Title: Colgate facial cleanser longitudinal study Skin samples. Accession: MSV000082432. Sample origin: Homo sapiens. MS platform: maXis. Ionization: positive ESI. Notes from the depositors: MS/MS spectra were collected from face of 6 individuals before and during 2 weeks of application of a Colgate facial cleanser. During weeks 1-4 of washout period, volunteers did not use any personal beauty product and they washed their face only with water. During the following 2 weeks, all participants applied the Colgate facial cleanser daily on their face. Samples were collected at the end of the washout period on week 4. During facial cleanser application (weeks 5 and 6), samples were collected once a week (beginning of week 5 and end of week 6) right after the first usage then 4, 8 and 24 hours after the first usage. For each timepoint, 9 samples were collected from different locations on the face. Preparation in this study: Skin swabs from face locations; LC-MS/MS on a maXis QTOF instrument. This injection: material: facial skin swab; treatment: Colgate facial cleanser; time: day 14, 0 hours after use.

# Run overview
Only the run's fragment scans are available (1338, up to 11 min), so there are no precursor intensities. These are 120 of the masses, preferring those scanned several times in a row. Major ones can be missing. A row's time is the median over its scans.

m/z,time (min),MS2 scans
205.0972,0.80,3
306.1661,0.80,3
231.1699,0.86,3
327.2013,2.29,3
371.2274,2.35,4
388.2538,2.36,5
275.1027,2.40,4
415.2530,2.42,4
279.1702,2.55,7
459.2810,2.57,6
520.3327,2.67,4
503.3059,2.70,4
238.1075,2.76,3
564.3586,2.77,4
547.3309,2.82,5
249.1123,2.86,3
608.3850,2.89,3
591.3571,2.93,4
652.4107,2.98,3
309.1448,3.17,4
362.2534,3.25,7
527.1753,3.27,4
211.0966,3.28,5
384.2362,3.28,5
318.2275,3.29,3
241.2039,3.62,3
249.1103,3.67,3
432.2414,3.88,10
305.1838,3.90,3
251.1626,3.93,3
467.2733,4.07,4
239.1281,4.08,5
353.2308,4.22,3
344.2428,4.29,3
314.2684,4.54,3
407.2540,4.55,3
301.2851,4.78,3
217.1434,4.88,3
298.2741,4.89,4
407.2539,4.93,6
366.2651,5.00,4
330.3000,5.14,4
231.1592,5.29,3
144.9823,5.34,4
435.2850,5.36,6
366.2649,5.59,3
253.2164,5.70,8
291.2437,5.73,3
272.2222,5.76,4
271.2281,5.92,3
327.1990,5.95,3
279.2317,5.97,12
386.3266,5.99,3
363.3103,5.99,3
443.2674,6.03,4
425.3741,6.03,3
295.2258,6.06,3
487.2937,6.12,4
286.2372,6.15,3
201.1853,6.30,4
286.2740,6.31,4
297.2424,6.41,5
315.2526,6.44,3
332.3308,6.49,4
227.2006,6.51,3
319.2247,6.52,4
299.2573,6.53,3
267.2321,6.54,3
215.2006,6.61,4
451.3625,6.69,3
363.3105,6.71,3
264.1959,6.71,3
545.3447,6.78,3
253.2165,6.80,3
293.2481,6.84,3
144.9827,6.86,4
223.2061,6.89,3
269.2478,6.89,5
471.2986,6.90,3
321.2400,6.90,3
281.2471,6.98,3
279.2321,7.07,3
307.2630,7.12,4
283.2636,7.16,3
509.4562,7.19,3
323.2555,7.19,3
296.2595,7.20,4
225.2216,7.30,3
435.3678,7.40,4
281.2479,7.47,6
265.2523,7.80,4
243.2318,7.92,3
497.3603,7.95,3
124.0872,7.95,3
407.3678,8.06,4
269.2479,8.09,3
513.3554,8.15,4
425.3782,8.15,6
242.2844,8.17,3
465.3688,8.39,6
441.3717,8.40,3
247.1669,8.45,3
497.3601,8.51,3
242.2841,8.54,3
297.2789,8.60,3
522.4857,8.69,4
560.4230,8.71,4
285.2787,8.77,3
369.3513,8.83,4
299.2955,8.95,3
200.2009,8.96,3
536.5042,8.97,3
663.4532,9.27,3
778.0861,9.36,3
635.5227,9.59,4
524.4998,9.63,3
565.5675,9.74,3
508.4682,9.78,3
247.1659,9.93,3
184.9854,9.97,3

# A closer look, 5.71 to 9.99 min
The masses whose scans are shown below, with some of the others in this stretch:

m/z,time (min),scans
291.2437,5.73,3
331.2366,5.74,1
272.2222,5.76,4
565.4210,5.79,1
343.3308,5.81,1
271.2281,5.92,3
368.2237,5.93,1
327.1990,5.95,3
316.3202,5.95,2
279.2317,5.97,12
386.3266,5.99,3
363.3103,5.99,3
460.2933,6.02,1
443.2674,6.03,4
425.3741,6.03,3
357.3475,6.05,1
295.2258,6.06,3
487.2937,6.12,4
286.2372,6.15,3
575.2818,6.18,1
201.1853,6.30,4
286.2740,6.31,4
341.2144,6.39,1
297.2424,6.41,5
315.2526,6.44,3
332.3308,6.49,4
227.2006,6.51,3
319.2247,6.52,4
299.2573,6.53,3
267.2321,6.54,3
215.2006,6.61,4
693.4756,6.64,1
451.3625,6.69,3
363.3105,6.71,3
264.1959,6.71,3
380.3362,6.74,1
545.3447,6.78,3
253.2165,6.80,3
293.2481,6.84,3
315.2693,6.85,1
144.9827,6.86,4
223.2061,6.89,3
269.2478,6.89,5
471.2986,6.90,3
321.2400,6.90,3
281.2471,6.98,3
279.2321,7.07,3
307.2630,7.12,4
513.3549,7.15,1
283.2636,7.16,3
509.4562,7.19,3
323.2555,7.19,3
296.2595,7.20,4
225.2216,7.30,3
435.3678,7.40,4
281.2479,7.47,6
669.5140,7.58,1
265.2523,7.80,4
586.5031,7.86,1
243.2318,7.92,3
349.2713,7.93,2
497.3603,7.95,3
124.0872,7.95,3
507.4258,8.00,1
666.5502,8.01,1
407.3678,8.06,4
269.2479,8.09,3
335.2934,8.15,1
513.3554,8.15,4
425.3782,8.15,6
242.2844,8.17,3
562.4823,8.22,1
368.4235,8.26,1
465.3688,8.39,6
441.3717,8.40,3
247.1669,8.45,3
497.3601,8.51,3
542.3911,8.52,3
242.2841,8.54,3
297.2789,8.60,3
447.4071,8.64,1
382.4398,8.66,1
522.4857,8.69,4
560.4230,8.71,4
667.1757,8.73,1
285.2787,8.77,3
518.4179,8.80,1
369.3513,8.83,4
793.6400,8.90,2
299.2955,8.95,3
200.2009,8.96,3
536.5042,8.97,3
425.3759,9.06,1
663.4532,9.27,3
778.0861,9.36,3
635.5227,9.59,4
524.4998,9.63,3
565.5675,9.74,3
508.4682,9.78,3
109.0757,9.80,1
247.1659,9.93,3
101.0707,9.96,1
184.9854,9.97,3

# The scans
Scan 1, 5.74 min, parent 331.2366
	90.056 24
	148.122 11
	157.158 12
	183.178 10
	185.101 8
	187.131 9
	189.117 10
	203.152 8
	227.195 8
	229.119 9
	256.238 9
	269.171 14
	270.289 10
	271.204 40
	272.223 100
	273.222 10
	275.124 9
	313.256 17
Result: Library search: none. No confident formula. Low-mass fragments fit 90.056 C3H8NO2+.

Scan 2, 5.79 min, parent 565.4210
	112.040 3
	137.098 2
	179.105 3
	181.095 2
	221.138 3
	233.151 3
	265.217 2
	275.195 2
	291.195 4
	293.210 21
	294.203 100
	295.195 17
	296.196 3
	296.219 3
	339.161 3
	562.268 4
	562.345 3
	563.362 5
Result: [2M+Na]+ of C15H29NO3; a weak lead is 2-(dodecanoylamino)propanoic acid, CCCCCCCCCCCC(=O)NC(C)C(=O)O or something close to it. (p = 0.70). Likely class: Carboxylic acids and derivatives. Another ion of the same compound would help confirm this.
Peak formulas, by exact mass:
- 294.203 = C15H29NNaO3+

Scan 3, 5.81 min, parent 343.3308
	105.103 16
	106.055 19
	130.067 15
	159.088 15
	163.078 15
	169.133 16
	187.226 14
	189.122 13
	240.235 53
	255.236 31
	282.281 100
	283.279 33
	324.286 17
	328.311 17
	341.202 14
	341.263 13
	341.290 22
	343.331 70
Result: Composition C20H43N2O2+; not identified further. Some main peaks are unassigned, so the spectrum may be mixed.

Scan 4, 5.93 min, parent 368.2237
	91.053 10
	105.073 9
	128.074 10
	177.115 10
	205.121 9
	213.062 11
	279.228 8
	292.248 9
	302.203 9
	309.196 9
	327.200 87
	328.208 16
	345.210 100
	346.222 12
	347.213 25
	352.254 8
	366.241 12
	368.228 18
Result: Best ion formula, uncertain: C18H35NNaO3S+. Another ion of the same compound would help confirm this. Some main peaks are unassigned, so the spectrum may be mixed.

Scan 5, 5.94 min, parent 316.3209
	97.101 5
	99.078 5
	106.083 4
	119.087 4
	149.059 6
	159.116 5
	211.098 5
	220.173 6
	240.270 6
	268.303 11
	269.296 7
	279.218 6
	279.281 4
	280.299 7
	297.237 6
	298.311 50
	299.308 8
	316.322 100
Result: C19H42NO2+; most likely C19H41NO2 as [M+H]+. No structure assigned. (p = 0.80).
Peak formulas, by exact mass:
- 316.322 = C19H42NO2+ (precursor)
- 298.311 = C19H40NO+ loss of H2O
- 280.299 = C19H38N+ loss of 2 H2O
- 240.270 = C16H34N+ loss of C3H8O2
- 97.101 = C7H13+

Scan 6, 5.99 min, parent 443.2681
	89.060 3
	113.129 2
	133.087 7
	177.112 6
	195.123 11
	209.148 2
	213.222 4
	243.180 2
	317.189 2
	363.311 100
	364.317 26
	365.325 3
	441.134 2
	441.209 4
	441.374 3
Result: Likely CCCCCCCCCCCCOCCOCCOCCOCCOS(=O)(=O)O or a close isomer (C20H42O8S, [M+H]+). (p = 0.73). Likely class: Organic sulfuric acids and derivatives.
Peak formulas, by exact mass:
- 363.311 = C20H43O5+ loss of SO3
- 195.123 = C8H19O5+
- 177.112 = C8H17O4+
- 133.087 = C6H13O3+

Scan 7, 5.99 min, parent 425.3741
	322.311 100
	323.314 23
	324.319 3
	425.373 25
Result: [M+H]+ of C25H48N2O3; a weak lead is CCCCCCCCC=CCCCCCCCC(=O)NCCC[N+](C)(C)CC(=O)[O-] or something close to it. (p = 0.69).
Peak formulas, by exact mass:
- 425.373 = C25H49N2O3+ (precursor)
- 322.311 = C21H40NO+

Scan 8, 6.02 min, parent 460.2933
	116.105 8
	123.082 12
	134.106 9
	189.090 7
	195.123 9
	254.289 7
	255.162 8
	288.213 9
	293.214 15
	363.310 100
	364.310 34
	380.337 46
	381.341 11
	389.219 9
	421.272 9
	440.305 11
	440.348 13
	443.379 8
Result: Comes out with scan 6, and the two masses fit one molecule, C20H42O8S, as [M+H]+ there and [M+NH4]+ here. [M+NH4]+ of C20H42O8S; a weak lead is CCCCCCCCCCCCOCCOCCOCCOCCOS(=O)(=O)O or something close to it. (p = 0.59). Likely class: Organic sulfuric acids and derivatives. A better scan would help confirm this.
Peak formulas, by exact mass:
- 363.310 = C20H43O5+ loss of H3NO3S
- 293.214 = C15H33O3S+
- 195.123 = C8H19O5+
- 123.082 = C8H11O+

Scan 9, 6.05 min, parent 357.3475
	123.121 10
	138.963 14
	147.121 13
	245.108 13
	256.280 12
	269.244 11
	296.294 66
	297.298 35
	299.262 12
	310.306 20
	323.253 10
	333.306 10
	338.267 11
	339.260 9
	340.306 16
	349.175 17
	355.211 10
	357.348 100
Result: Best ion formula, uncertain: C21H45N2O2+. Some main peaks are unassigned, so the spectrum may be mixed.

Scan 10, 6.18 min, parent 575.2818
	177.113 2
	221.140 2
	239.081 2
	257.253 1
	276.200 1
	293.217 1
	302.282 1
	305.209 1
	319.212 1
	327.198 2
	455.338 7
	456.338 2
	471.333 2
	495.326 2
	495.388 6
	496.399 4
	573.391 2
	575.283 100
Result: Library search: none. No confident formula. Neutral losses: SO3 to 495.326.

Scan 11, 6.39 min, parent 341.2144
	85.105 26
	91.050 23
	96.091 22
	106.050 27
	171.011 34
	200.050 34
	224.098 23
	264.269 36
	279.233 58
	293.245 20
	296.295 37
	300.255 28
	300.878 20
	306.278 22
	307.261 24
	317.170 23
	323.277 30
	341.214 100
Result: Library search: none. No confident formula. Low-mass fragments fit 106.050 C3H8NO3+.

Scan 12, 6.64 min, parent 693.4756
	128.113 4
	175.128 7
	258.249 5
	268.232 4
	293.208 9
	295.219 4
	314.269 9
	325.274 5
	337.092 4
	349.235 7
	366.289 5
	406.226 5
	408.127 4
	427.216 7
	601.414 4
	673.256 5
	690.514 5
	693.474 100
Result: Best ion formula, uncertain: C34H70NaO12+. Another ion of the same compound would help confirm this.

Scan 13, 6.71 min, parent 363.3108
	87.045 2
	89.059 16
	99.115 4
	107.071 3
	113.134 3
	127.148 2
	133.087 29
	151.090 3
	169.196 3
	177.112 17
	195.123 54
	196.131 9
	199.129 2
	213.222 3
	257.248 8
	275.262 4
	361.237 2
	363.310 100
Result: Tentative: 3,6,9,12-Tetraoxatetracosan-1-ol (C20H42O5, [M+H]+), C(CCCCCCCCCC)COCCOCCOCCOCCO, or a close isomer. Chain, branch and double-bond positions are not determined.
Peak formulas, by exact mass:
- 363.310 = C20H43O5+ (precursor)
- 257.248 = C16H33O2+
- 213.222 = C14H29O+
- 195.123 = C8H19O5+
- 169.196 = C12H25+

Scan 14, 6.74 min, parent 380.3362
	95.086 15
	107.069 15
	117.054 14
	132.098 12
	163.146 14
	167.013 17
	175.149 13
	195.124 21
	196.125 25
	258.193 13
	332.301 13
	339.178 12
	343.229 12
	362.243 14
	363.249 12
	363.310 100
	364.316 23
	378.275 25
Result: Appears at about the same time as scan 13, and together they fit one molecule, C20H42O5, as [M+H]+ there and [M+NH4]+ here. So this ion is probably C20H46NO5+.

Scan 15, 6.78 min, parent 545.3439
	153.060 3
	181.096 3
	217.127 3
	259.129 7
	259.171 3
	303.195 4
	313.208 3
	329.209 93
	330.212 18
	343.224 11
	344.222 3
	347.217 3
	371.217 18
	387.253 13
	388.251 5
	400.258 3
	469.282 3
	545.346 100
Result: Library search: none. Formula candidates: C28H53N2O4S2+, score 0.09.

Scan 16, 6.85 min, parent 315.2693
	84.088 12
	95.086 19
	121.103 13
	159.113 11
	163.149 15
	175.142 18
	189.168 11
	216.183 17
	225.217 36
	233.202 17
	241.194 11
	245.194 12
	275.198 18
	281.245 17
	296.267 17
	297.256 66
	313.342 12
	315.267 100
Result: Best ion formula, uncertain: C22H35O+.

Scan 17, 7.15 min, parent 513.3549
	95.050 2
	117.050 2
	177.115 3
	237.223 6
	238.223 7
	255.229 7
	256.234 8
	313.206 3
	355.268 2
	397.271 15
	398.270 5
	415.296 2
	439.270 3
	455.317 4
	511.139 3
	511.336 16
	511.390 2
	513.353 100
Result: Best ion formula, uncertain: C30H50NaO5+. A better scan would help confirm this.

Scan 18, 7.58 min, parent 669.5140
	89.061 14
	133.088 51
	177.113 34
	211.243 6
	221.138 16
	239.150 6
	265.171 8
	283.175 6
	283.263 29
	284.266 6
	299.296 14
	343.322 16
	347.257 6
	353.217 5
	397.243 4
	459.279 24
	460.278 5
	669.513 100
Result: Composition C35H73O11+; not identified further. (p = 0.91). Likely class: Organooxygen compounds.
Peak formulas, by exact mass:
- 669.513 = C35H73O11+ (precursor)
- 459.279 = C20H43O11+
- 397.243 = C18H37O9+
- 353.217 = C16H33O8+
- 347.257 = C22H35O3+
- 343.322 = C21H43O3+
- 299.296 = C19H39O2+
- 283.263 = C18H35O2+
- 283.175 = C12H27O7+
- 239.150 = C10H23O6+
- 221.138 = C10H21O5+
- 211.243 = C15H31+
- 177.113 = C8H17O4+

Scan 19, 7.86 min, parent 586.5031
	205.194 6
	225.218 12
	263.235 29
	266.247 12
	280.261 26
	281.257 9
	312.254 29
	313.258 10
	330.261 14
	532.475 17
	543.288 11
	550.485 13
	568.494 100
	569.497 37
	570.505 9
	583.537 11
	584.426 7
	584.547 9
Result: Best ion formula, uncertain: C34H68NO6+. A better scan would help confirm this. (p = 0.79).
Peak formulas, by exact mass:
- 568.494 = C34H66NO5+ loss of H2O
- 550.485 = C34H64NO4+ loss of 2 H2O
- 532.475 = C34H62NO3+ loss of 3 H2O
- 312.254 = C18H34NO3+
- 266.247 = C17H32NO+
- 263.235 = C18H31O+
- 205.194 = C15H25+

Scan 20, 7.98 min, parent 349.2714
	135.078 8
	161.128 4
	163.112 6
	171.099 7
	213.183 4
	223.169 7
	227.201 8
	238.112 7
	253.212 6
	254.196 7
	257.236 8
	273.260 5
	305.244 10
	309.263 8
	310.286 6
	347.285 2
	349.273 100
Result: Best ion formula, uncertain: C22H37O3+. A better scan would help confirm this.

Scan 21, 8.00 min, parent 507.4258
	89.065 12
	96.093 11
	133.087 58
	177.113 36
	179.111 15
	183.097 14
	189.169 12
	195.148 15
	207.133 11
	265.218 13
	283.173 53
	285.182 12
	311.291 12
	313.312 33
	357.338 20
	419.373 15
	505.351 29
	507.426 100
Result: Best ion formula, uncertain: C28H59O7+.

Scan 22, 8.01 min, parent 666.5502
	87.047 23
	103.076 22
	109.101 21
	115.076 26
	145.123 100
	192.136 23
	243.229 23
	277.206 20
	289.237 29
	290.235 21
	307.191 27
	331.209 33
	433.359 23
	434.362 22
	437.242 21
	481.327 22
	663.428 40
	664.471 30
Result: Best ion formula, uncertain: C36H76NO9+. A better scan would help confirm this.

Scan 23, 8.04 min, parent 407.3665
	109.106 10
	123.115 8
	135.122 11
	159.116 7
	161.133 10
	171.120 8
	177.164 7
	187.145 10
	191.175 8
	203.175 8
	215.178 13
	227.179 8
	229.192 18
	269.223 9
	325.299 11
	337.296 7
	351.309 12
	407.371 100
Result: Best ion formula, uncertain: C30H47+. A better scan would help confirm this.

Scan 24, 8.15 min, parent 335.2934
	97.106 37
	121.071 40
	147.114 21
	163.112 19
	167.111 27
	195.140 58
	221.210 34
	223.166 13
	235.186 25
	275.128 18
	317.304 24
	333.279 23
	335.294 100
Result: Best ion formula, uncertain: C22H39O2+. A better scan would help confirm this.

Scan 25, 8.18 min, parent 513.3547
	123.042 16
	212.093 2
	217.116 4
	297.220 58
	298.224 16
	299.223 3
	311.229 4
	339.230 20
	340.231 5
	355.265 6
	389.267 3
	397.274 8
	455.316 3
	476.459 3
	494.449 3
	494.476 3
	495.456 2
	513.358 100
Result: Best ion formula, uncertain: C32H49O5+. A better scan would help confirm this. (p = 0.78).
Peak formulas, by exact mass:
- 513.358 = C32H49O5+ (precursor)
- 455.316 = C29H43O4+ loss of C3H6O
- 397.274 = C26H37O3+
- 389.267 = C24H37O4+
- 355.265 = C24H35O2+
- 339.230 = C23H31O2+
- 297.220 = C21H29O+

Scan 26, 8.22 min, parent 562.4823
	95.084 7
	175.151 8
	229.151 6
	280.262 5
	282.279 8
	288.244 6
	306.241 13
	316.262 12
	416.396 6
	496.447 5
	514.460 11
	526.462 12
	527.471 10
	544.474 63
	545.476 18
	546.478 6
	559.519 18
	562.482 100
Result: Best ion formula, uncertain: C35H64NO4+. (p = 0.60).
Peak formulas, by exact mass:
- 562.482 = C35H64NO4+ (precursor)
- 544.474 = C35H62NO3+ loss of H2O
- 526.462 = C35H60NO2+ loss of 2 H2O
- 514.460 = C34H60NO2+ loss of CH4O2
- 306.241 = C19H32NO2+
- 282.279 = C18H36NO+

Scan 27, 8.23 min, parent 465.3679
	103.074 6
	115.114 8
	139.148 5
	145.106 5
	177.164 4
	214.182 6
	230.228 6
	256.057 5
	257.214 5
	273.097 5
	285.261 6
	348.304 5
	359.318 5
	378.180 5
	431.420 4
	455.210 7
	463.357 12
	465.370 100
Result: Best ion formula, uncertain: C30H50NaO2+. Another ion of the same compound would help confirm this.

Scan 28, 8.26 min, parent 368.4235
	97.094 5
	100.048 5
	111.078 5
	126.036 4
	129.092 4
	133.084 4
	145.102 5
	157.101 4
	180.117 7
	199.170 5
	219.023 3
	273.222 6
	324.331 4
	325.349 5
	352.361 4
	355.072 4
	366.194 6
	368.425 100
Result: Best ion formula, uncertain: C25H54N+. A better scan would help confirm this.

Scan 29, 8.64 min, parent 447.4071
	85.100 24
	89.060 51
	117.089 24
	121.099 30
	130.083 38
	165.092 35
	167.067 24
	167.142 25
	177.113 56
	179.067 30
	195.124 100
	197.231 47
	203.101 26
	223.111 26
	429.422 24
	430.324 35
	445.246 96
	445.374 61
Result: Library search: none. No confident formula. Low-mass fragments fit 89.060 C4H9O2+, 85.100 C6H13+. Often a marker: 89.060 (polyethylene glycol unit); isomers are possible.

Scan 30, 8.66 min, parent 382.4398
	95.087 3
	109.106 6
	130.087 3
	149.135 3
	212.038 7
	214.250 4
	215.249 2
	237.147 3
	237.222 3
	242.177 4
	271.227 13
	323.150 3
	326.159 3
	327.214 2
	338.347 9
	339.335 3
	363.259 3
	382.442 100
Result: Best ion formula, uncertain: C26H56N+. A better scan would help confirm this.

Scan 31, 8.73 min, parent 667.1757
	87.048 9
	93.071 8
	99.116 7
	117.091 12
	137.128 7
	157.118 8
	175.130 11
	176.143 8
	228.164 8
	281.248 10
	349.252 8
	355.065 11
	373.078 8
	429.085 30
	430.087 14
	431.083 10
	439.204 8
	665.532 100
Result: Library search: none. No confident formula. Low-mass fragments fit 99.116 C7H15+, 93.071 C7H9+.

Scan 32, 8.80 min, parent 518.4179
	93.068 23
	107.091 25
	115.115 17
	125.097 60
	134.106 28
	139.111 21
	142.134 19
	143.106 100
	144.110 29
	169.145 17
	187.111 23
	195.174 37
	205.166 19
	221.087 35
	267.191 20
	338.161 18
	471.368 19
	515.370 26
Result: Best ion formula, uncertain: C32H56NO4+.

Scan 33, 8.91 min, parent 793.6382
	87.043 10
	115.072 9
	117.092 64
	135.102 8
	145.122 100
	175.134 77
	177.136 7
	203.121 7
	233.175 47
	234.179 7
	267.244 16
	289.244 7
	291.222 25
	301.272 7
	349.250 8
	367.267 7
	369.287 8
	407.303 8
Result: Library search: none. No confident formula. Low-mass fragments fit 135.102 C6H15O3+, 117.092 C6H13O2+.

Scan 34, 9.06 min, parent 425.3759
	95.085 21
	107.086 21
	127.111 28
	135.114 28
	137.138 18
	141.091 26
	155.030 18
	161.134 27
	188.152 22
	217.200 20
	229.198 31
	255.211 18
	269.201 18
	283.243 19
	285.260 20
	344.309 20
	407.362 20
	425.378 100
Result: Best ion formula, uncertain: C30H49O+.

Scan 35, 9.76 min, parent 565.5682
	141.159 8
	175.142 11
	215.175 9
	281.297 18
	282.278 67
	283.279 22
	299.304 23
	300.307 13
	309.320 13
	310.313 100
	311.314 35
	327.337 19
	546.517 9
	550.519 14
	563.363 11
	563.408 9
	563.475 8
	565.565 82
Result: Best ion formula, uncertain: C36H73N2O2+. (p = 0.58).
Peak formulas, by exact mass:
- 565.565 = C36H73N2O2+ (precursor)
- 327.337 = C20H43N2O+
- 310.313 = C20H40NO+
- 299.304 = C18H39N2O+
- 282.278 = C18H36NO+
- 281.297 = C18H37N2+
- 215.175 = C11H23N2O2+
Chance of each structure for C36H72N2O2 [M+H]+:
- N-[2-(hexadecanoylamino)ethyl]octadecanamide, CCCCCCCCCCCCCCCCCC(=O)NCCNC(=O)CCCCCCCCCCCCCCC: 29%
- N-[4-(hexadecanoylamino)butyl]hexadecanamide, CCCCCCCCCCCCCCCC(=O)NCCCCNC(=O)CCCCCCCCCCCCCCC: 6%
- something else: 65%

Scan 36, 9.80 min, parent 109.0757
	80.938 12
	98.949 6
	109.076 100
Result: Best ion formula, uncertain: C6H9N2+. A better scan would help confirm this.

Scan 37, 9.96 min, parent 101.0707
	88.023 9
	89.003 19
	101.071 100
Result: Best ion formula, uncertain: C4H9N2O+. A better scan would help confirm this.

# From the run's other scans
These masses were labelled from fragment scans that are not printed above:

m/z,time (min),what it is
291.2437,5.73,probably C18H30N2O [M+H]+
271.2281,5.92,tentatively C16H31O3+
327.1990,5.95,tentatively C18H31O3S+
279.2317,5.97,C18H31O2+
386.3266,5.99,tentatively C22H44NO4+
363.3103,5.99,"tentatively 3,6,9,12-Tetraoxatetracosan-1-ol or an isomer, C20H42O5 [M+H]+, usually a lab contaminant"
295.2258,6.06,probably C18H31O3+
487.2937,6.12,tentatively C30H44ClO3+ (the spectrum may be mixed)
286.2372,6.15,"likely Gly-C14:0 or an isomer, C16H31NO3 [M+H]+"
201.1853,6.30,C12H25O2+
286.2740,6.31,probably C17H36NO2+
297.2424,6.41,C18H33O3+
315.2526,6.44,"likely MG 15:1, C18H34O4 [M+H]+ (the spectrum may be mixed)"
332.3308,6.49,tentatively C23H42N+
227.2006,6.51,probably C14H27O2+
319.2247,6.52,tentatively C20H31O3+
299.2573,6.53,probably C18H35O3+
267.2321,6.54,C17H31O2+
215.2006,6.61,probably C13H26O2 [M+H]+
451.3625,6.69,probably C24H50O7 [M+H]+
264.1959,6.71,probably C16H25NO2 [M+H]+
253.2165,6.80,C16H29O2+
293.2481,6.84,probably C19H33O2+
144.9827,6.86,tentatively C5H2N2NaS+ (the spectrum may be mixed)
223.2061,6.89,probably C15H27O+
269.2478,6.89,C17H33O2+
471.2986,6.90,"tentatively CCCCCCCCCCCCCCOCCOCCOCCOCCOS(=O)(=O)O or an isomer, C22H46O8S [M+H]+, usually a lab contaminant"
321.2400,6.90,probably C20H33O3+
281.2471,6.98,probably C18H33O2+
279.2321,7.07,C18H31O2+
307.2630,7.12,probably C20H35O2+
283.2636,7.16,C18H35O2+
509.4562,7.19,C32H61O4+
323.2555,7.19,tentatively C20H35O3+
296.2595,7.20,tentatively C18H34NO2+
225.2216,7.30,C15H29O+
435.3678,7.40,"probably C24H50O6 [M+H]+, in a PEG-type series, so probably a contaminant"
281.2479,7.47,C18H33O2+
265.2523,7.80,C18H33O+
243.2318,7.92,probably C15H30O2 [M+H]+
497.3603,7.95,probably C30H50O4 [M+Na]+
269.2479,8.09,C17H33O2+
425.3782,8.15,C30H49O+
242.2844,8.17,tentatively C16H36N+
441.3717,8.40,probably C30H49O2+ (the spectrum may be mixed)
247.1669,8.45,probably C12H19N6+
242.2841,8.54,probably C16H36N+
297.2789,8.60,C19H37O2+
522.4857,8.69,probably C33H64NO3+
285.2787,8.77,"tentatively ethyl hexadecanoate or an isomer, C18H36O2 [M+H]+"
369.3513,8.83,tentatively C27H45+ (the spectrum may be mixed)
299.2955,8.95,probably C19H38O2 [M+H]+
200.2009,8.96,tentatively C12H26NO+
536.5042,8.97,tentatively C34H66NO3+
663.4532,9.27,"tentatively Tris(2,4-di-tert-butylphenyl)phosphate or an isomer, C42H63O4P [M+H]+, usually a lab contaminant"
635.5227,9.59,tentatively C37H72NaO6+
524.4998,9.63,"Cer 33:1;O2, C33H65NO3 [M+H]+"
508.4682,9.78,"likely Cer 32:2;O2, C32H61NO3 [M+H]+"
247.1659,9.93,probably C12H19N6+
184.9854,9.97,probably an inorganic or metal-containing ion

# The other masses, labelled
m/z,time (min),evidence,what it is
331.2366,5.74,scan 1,unknown
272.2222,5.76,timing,probably [M+H]+ of the molecule that gives 565.4210 (tentatively 2-(dodecanoylamino)propanoic acid or an isomer)
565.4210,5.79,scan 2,"tentatively 2-(dodecanoylamino)propanoic acid or an isomer, C15H29NO3 [2M+Na]+"
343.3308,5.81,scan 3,probably C20H43N2O2+ (the spectrum may be mixed)
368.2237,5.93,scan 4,tentatively C18H35NNaO3S+ (the spectrum may be mixed)
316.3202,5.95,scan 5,probably C19H41NO2 [M+H]+
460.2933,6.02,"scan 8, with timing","probably [M+NH4]+ of the molecule that gives 443.2674 (likely CCCCCCCCCCCCOCCOCCOCCOCCOS(=O)(=O)O or an isomer), usually a lab contaminant"
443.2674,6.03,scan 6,"likely CCCCCCCCCCCCOCCOCCOCCOCCOS(=O)(=O)O or an isomer, C20H42O8S [M+H]+, usually a lab contaminant"
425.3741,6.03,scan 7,"tentatively CCCCCCCCC=CCCCCCCCC(=O)NCCC[N+](C)(C)CC(=O)[O-] or an isomer, C25H48N2O3 [M+H]+, usually a lab contaminant"
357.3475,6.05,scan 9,tentatively C21H45N2O2+ (the spectrum may be mixed)
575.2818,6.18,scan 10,unknown
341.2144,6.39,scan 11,unknown
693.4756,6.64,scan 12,tentatively C34H70NaO12+
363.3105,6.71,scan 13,"tentatively 3,6,9,12-Tetraoxatetracosan-1-ol or an isomer, C20H42O5 [M+H]+, usually a lab contaminant"
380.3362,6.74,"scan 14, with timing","probably [M+NH4]+ of the molecule that gives 363.3105 (tentatively 3,6,9,12-Tetraoxatetracosan-1-ol or an isomer), usually a lab contaminant"
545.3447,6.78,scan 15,unknown
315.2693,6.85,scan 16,tentatively C22H35O+
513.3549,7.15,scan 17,tentatively C30H50NaO5+
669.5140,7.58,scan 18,C35H73O11+
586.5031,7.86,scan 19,tentatively C34H68NO6+
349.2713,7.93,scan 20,tentatively C22H37O3+
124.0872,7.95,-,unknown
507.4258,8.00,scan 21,tentatively C28H59O7+
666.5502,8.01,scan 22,tentatively C36H76NO9+
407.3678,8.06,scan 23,tentatively C30H47+
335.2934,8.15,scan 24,tentatively C22H39O2+
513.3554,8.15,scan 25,tentatively C32H49O5+
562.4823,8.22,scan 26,tentatively C35H64NO4+
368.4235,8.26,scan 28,tentatively C25H54N+
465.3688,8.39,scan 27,tentatively C30H50NaO2+
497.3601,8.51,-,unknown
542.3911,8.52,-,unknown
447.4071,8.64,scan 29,unknown
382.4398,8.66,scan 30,tentatively C26H56N+
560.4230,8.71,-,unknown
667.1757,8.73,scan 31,unknown
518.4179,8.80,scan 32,tentatively C32H56NO4+
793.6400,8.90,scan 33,unknown
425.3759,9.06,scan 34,tentatively C30H49O+
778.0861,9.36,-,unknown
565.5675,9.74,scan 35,tentatively C36H73N2O2+
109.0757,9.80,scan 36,tentatively C6H9N2+
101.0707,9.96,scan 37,tentatively C4H9N2O+

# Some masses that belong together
- At 5.79 min, 2 masses probably come from one molecule, tentatively 2-(dodecanoylamino)propanoic acid or an isomer (C15H29NO3): 565.4210 [2M+Na]+ and 272.2222 [M+H]+.
- At 6.03 min, 2 masses probably come from one molecule, likely CCCCCCCCCCCCOCCOCCOCCOCCOS(=O)(=O)O or an isomer (C20H42O8S), usually a lab contaminant: 443.2674 [M+H]+ and 460.2933 [M+NH4]+.
- At 6.71 min, 2 masses probably come from one molecule, tentatively 3,6,9,12-Tetraoxatetracosan-1-ol or an isomer (C20H42O5), usually a lab contaminant: 363.3105 [M+H]+ and 380.3362 [M+NH4]+.